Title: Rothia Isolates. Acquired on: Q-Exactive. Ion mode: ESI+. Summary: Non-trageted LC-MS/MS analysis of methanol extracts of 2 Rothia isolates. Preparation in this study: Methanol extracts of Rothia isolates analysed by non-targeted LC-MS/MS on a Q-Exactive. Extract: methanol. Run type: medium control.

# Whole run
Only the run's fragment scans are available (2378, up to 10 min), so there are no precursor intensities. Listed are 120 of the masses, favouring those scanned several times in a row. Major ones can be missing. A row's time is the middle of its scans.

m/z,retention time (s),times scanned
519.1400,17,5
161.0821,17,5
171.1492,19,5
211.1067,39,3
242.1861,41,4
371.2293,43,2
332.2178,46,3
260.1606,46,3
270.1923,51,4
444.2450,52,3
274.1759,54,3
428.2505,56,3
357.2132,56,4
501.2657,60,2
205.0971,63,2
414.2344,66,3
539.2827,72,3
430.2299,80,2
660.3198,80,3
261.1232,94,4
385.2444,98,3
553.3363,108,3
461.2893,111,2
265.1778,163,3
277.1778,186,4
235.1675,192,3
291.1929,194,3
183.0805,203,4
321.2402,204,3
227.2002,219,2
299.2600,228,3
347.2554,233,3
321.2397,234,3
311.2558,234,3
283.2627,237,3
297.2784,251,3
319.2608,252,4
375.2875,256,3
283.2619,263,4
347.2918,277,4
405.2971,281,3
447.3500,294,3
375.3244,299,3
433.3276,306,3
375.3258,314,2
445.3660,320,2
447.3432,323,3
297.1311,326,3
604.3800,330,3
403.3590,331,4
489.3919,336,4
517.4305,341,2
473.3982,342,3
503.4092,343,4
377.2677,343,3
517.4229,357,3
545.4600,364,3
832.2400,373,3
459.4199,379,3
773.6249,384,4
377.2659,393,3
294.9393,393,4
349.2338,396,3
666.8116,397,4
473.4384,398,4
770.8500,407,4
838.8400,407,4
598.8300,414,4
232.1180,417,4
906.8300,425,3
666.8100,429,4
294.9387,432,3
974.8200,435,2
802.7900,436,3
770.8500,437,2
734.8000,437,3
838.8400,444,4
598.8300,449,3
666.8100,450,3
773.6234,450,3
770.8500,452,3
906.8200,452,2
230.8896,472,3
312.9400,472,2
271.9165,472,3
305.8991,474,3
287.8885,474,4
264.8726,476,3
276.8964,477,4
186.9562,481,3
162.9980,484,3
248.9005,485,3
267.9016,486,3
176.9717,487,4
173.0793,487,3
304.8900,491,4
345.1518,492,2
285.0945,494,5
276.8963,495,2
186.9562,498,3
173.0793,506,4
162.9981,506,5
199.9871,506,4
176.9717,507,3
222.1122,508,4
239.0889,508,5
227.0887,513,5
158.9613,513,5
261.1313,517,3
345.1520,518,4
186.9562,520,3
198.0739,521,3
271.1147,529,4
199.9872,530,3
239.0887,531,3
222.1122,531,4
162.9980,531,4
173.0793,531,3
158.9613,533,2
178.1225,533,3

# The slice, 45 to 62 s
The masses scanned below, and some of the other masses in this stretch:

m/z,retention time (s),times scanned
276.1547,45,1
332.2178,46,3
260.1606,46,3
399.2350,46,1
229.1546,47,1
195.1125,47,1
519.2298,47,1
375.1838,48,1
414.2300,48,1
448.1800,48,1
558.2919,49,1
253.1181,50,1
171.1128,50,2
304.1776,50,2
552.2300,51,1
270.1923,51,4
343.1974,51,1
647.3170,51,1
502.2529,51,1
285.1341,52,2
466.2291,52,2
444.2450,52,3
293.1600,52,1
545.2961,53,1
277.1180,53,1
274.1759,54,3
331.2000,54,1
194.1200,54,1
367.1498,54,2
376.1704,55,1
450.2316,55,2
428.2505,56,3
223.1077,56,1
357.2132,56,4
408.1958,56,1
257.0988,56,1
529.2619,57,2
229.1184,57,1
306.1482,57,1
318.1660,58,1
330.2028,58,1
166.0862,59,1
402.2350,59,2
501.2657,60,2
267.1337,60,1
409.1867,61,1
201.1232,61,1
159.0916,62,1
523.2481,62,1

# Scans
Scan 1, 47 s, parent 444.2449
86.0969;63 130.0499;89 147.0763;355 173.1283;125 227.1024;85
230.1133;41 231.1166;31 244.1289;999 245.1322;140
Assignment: Likely formula C19H33N5O7 ([M+H]+, ion C19H34N5O7+).
Candidates for C19H33N5O7 [M+H]+, with the chance of each: CCC(C)C(NC(=O)C(N)CO)C(=O)N1CCCC1C(=O)NC(CCC(N)=O)C(=O)O (in silico) 13%; CC(C)CC(NC(=O)C(N)CO)C(=O)N1CCCC1C(=O)NC(CCC(N)=O)C(=O)O (in silico) 6%; other 81%

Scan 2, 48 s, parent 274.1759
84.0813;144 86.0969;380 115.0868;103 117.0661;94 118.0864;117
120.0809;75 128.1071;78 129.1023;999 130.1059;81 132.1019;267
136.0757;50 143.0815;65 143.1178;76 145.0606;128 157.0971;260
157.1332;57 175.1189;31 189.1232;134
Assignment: Likely formula C12H23N3O4 ([M+H]+, ion C12H24N3O4+). This scan alone may not settle the call.
Candidates for C12H23N3O4 [M+H]+, with the chance of each: Ala-Ala-Leu, CC(C)CC(NC(=O)C(C)NC(=O)C(C)N)C(=O)O 14%; Ala-Ala-Ile, CCC(C)C(NC(=O)C(C)NC(=O)C(C)N)C(=O)O 10%; other 76%

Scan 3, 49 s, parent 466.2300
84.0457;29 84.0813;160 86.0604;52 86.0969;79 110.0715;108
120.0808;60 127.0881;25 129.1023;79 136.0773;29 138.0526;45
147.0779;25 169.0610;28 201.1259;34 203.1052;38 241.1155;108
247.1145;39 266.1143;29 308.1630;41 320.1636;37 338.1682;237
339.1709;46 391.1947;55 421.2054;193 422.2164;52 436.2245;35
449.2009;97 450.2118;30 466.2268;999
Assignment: Small ions: 129.1023 C6H13N2O+, 120.0808 C8H10N+, 110.0715 C5H8N3+, 86.0969 C5H12N+, 84.0813 C5H10N+.

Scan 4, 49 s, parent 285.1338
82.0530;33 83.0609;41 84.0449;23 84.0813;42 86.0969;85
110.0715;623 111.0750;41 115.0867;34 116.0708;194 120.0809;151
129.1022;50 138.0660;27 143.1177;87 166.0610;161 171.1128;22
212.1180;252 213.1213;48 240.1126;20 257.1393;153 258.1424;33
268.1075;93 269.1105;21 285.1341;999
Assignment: Precursor loses NH3 to 268.1075, CO to 257.1393. Peaks explained: 212.1180 C13H14N3+, 116.0708 C5H10NO2+, 110.0715 C5H8N3+. Tentatively CYCLO(-HIS-PHE), O=C1NC(Cc2cnc[nH]2)C(=O)NC1Cc1ccccc1 or a related isomer (C15H16N4O2, [M+H]+).

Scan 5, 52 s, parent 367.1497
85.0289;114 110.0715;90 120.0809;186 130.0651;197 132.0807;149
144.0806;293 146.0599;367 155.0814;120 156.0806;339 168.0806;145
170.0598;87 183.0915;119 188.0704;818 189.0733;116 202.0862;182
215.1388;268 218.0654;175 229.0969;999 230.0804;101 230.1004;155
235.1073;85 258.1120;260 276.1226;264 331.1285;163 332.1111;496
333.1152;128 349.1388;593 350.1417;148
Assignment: Precursor loses H2O to 349.1388, 2 H2O to 331.1285. [M+H]+ of C17H22N2O7; probably 1-beta-D-Glucopyranosyl-L-tryptophan, NC(Cc1cn(C2OC(CO)C(O)C(O)C2O)c2ccccc12)C(=O)O or a near isomer.

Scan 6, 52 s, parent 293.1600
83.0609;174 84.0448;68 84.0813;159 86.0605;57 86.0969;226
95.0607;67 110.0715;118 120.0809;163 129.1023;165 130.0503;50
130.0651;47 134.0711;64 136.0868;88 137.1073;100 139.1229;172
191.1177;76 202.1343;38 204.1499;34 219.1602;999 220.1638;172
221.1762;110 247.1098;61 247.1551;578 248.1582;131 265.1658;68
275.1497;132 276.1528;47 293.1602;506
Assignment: Ion formula C14H21N4O3+; adduct and structure open.
Candidates for C14H20N4O3 [M+H]+, with the chance of each: CC(C)CC1NC=CN(C(Cc2cnc[nH]2)C(=O)O)C1=O (in silico) 10%; other 90%

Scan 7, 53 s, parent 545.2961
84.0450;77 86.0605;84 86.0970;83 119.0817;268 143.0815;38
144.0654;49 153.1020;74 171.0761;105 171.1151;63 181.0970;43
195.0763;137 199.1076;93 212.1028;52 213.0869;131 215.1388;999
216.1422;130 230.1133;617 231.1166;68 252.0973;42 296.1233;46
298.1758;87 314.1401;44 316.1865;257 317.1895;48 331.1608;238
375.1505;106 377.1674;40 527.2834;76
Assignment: Small ions: 171.0761 C7H11N2O3+, 153.1020 C8H13N2O+, 119.0817 C4H11N2O2+, 86.0970 C5H12N+, 86.0605 C4H8NO+. Tentative formulas, best first: C28H41N4O7+, score 0.13.

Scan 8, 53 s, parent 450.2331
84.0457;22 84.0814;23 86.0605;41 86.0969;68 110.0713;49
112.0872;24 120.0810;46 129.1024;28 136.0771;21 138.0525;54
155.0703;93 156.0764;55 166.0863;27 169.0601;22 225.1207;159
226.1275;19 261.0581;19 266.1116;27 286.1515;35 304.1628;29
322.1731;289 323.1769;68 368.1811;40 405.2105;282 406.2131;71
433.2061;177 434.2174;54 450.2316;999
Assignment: Precursor loses NH3 to 433.2061. Likely formula C19H33N5O6 ([M+Na]+, ion C19H33N5NaO6+). This scan alone may not settle the call.

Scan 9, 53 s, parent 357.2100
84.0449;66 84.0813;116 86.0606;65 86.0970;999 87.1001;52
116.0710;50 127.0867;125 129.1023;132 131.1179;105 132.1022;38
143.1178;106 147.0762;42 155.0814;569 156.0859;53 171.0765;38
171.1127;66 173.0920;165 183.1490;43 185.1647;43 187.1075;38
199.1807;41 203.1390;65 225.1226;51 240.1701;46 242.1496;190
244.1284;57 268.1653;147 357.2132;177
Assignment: Small ions: 173.0920 C7H13N2O3+, 155.0814 C7H11N2O2+, 129.1023 C6H13N2O+, 127.0867 C6H11N2O+, 86.0970 C5H12N+.

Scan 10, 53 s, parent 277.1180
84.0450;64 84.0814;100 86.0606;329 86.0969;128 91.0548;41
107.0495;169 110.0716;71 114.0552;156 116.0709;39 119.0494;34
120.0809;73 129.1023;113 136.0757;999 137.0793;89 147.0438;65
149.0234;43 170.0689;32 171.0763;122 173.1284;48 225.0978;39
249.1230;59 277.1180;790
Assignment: Ion formula C14H17N2O4+; adduct and structure open.

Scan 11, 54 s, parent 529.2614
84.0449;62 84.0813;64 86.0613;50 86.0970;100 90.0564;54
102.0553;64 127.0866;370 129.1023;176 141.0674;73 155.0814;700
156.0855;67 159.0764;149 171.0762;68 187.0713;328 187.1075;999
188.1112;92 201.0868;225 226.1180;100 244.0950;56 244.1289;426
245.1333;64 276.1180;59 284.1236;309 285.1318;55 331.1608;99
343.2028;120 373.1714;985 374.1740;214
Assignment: Small ions: 159.0764 C6H11N2O3+, 155.0814 C7H11N2O2+, 129.1023 C6H13N2O+, 127.0866 C6H11N2O+, 86.0970 C5H12N+.

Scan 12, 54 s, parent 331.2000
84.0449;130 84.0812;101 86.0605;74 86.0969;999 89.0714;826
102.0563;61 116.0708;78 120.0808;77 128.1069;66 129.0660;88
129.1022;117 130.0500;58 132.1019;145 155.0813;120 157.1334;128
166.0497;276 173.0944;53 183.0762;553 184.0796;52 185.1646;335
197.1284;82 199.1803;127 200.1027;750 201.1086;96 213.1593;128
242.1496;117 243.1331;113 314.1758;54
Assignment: Small ions: 157.1334 C8H17N2O+, 132.1019 C6H14NO2+, 89.0714 C3H9N2O+, 86.0969 C5H12N+, 84.0449 C4H6NO+.

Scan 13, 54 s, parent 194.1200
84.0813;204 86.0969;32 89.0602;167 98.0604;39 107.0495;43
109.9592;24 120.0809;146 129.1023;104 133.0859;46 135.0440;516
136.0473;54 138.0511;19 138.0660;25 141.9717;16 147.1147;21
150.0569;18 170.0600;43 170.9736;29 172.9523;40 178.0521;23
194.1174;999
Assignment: Fragments: 135.0440 C8H7O2+, 120.0809 C8H10N+, 107.0495 C7H7O+, 84.0813 C5H10N+. Likely formula C11H15NO2 ([M+H]+, ion C11H16NO2+).

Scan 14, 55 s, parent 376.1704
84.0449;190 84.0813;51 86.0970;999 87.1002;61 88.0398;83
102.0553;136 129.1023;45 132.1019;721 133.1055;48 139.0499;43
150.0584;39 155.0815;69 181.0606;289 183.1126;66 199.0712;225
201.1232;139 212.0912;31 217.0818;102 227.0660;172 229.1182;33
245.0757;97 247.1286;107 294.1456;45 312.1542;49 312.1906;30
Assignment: Precursor loses C5H7NO3 to 247.1286. Assigned product ions: 181.0606 C8H9N2O3+, 132.1019 C6H14NO2+, 86.0970 C5H12N+. Tentatively Glu-Asp-Ile, CCC(C)C(NC(=O)C(CC(=O)O)NC(=O)C(N)CCC(=O)O)C(=O)O or a related isomer (C15H25N3O8, [M+H]+). Class: Polypeptides.
Candidates for C15H25N3O8 [M+H]+, with the chance of each: Glu-Asp-Ile, CCC(C)C(NC(=O)C(CC(=O)O)NC(=O)C(N)CCC(=O)O)C(=O)O 28%; Glu-Asp-Leu, CC(C)CC(NC(=O)C(CC(=O)O)NC(=O)C(N)CCC(=O)O)C(=O)O 5%; other 67%

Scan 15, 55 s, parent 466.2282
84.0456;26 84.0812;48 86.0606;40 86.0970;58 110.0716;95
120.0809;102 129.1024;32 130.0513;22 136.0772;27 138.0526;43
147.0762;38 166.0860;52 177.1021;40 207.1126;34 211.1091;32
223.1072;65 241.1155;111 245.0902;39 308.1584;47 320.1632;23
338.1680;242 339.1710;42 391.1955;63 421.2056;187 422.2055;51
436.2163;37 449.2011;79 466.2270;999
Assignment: Precursor loses NH3 to 449.2011, C2H5NO2 to 391.1955. Ion formula probably C19H33N5NaO7+. Another ion of the same compound would help confirm this.

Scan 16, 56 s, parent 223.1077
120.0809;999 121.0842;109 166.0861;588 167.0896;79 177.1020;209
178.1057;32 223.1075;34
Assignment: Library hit: Glycyl-L-phenylalanine; C11H14N2O3; [M+H]+; NCC(=O)NC(Cc1ccccc1)C(=O)O. Belongs to Organic acids and derivatives / Carboxylic acids and derivatives.

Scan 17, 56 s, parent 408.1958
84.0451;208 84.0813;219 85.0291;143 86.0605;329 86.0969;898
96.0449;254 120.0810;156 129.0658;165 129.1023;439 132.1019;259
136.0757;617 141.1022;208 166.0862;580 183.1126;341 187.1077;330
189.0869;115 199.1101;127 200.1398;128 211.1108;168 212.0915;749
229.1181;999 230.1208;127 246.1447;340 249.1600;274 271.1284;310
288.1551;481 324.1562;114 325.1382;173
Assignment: Fragments: 229.1181 C10H17N2O4+, 212.0915 C10H14NO4+, 136.0757 C8H10NO+, 86.0969 C5H12N+. Likely formula C16H29N3O9 ([M+H]+, ion C16H30N3O9+).

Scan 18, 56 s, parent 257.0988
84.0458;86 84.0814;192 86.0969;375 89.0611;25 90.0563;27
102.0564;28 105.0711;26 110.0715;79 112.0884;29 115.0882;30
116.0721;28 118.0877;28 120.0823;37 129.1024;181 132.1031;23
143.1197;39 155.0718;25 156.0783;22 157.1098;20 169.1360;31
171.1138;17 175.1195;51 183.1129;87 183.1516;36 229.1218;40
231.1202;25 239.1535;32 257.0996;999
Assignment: No annotation.

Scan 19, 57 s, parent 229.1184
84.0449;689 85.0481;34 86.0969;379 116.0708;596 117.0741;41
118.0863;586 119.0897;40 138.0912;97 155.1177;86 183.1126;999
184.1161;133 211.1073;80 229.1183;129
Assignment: The precursor loses CH2O2 (formic acid (or H2O + CO)) to 183.1126. Tentative: Pyroglutamylvaline (C10H16N2O4, [M+H]+), CC(C)C(NC(=O)C1CCC(=O)N1)C(=O)O, or a close isomer. Compound class: Carboxylic acids and derivatives.

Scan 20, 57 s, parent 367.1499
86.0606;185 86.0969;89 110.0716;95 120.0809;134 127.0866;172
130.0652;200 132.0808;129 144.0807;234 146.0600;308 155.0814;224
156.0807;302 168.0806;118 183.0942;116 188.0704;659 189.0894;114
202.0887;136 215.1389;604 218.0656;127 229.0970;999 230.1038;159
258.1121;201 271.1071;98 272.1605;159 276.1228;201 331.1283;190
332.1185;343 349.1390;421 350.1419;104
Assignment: Precursor loses H2O to 349.1390, 2 H2O to 331.1283. [M+H]+ of C17H22N2O7; probably 1-beta-D-Glucopyranosyl-L-tryptophan, NC(Cc1cn(C2OC(CO)C(O)C(O)C2O)c2ccccc12)C(=O)O or a near isomer.

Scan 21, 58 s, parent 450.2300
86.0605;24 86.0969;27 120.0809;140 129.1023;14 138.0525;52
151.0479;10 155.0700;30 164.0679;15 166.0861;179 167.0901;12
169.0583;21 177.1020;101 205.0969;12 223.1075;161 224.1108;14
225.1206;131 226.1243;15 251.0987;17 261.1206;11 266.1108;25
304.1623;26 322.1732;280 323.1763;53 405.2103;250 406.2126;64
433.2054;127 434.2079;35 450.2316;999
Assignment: Likely formula C19H33N5O6 ([M+Na]+, ion C19H33N5NaO6+).

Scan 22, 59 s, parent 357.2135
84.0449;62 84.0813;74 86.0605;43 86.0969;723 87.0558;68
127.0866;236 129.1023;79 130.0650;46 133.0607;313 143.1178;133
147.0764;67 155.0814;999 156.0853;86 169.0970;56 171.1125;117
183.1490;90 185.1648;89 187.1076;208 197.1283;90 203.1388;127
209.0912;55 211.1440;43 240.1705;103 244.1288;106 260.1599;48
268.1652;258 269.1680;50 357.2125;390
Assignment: Likely formula C16H28N4O5 ([M+H]+, ion C16H29N4O5+). This scan alone may not settle the call.

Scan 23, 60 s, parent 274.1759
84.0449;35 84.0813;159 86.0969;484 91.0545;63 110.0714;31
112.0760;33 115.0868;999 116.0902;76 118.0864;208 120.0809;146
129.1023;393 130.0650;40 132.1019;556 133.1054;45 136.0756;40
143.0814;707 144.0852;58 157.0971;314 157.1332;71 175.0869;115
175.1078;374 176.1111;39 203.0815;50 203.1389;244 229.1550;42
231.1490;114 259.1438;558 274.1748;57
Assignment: Fragments: 175.1078 C7H15N2O3+, 143.0814 C6H11N2O2+, 132.1019 C6H14NO2+, 129.1023 C6H13N2O+, 115.0868 C5H11N2O+, 86.0969 C5H12N+. Likely formula C12H23N3O4 ([M+H]+, ion C12H24N3O4+).
Candidates for C12H23N3O4 [M+H]+, with the chance of each: Ala-Ala-Leu, CC(C)CC(NC(=O)C(C)NC(=O)C(C)N)C(=O)O 19%; Ala-Ala-Ile, CCC(C)C(NC(=O)C(C)NC(=O)C(C)N)C(=O)O 14%; other 67%

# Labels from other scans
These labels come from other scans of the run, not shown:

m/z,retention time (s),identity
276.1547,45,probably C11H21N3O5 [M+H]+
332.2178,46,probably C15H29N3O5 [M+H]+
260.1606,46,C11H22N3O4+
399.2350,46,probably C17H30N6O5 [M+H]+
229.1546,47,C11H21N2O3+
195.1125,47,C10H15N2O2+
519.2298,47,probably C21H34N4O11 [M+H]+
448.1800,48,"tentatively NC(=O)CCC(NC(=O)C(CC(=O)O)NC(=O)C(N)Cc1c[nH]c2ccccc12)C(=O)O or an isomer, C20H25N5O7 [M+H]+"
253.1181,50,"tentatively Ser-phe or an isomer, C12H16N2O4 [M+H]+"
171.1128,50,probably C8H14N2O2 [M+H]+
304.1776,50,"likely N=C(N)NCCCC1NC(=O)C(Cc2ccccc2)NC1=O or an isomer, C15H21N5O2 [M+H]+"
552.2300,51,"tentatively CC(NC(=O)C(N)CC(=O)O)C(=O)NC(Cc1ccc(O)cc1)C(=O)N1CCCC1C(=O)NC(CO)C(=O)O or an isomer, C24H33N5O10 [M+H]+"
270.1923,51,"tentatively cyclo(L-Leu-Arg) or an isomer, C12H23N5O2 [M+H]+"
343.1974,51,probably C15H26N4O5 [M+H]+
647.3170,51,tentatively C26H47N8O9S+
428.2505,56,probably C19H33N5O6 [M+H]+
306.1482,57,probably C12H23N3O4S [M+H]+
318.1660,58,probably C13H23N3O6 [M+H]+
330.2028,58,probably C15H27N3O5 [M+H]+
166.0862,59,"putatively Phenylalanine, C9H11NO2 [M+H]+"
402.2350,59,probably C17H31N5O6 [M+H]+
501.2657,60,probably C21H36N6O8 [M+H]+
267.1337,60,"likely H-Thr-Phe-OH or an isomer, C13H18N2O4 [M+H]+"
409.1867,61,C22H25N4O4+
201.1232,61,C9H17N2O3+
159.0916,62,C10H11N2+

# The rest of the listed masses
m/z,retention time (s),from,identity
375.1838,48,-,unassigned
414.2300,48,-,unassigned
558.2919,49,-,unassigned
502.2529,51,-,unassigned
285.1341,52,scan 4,"tentatively CYCLO(-HIS-PHE) or an isomer, C15H16N4O2 [M+H]+"
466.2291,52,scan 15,tentatively C19H33N5NaO7+
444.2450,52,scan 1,probably C19H33N5O7 [M+H]+
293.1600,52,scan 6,C14H21N4O3+
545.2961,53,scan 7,unassigned
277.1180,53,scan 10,C14H17N2O4+
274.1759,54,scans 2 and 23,probably C12H23N3O4 [M+H]+
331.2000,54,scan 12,unassigned
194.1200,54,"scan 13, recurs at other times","probably C11H15NO2 [M+H]+ (perhaps background, or a peak's tail)"
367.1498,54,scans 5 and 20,"likely 1-beta-D-Glucopyranosyl-L-tryptophan or an isomer, C17H22N2O7 [M+H]+"
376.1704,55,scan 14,"tentatively Glu-Asp-Ile or an isomer, C15H25N3O8 [M+H]+"
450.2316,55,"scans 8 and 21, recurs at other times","probably C19H33N5O6 [M+Na]+ (perhaps background, or a peak's tail)"
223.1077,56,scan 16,"putatively Glycyl-L-phenylalanine, C11H14N2O3 [M+H]+"
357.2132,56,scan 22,probably C16H28N4O5 [M+H]+
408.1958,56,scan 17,probably C16H29N3O9 [M+H]+
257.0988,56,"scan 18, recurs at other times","unassigned (perhaps background, or a peak's tail)"
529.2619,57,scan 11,unassigned
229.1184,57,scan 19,"tentatively Pyroglutamylvaline or an isomer, C10H16N2O4 [M+H]+"
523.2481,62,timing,probably [M+Na]+ of the molecule that gives 501.2657 (C21H36N6O8)

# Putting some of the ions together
- At 60 s, 2 masses probably come from one molecule, C21H36N6O8: 501.2657 [M+H]+ and 523.2481 [M+Na]+.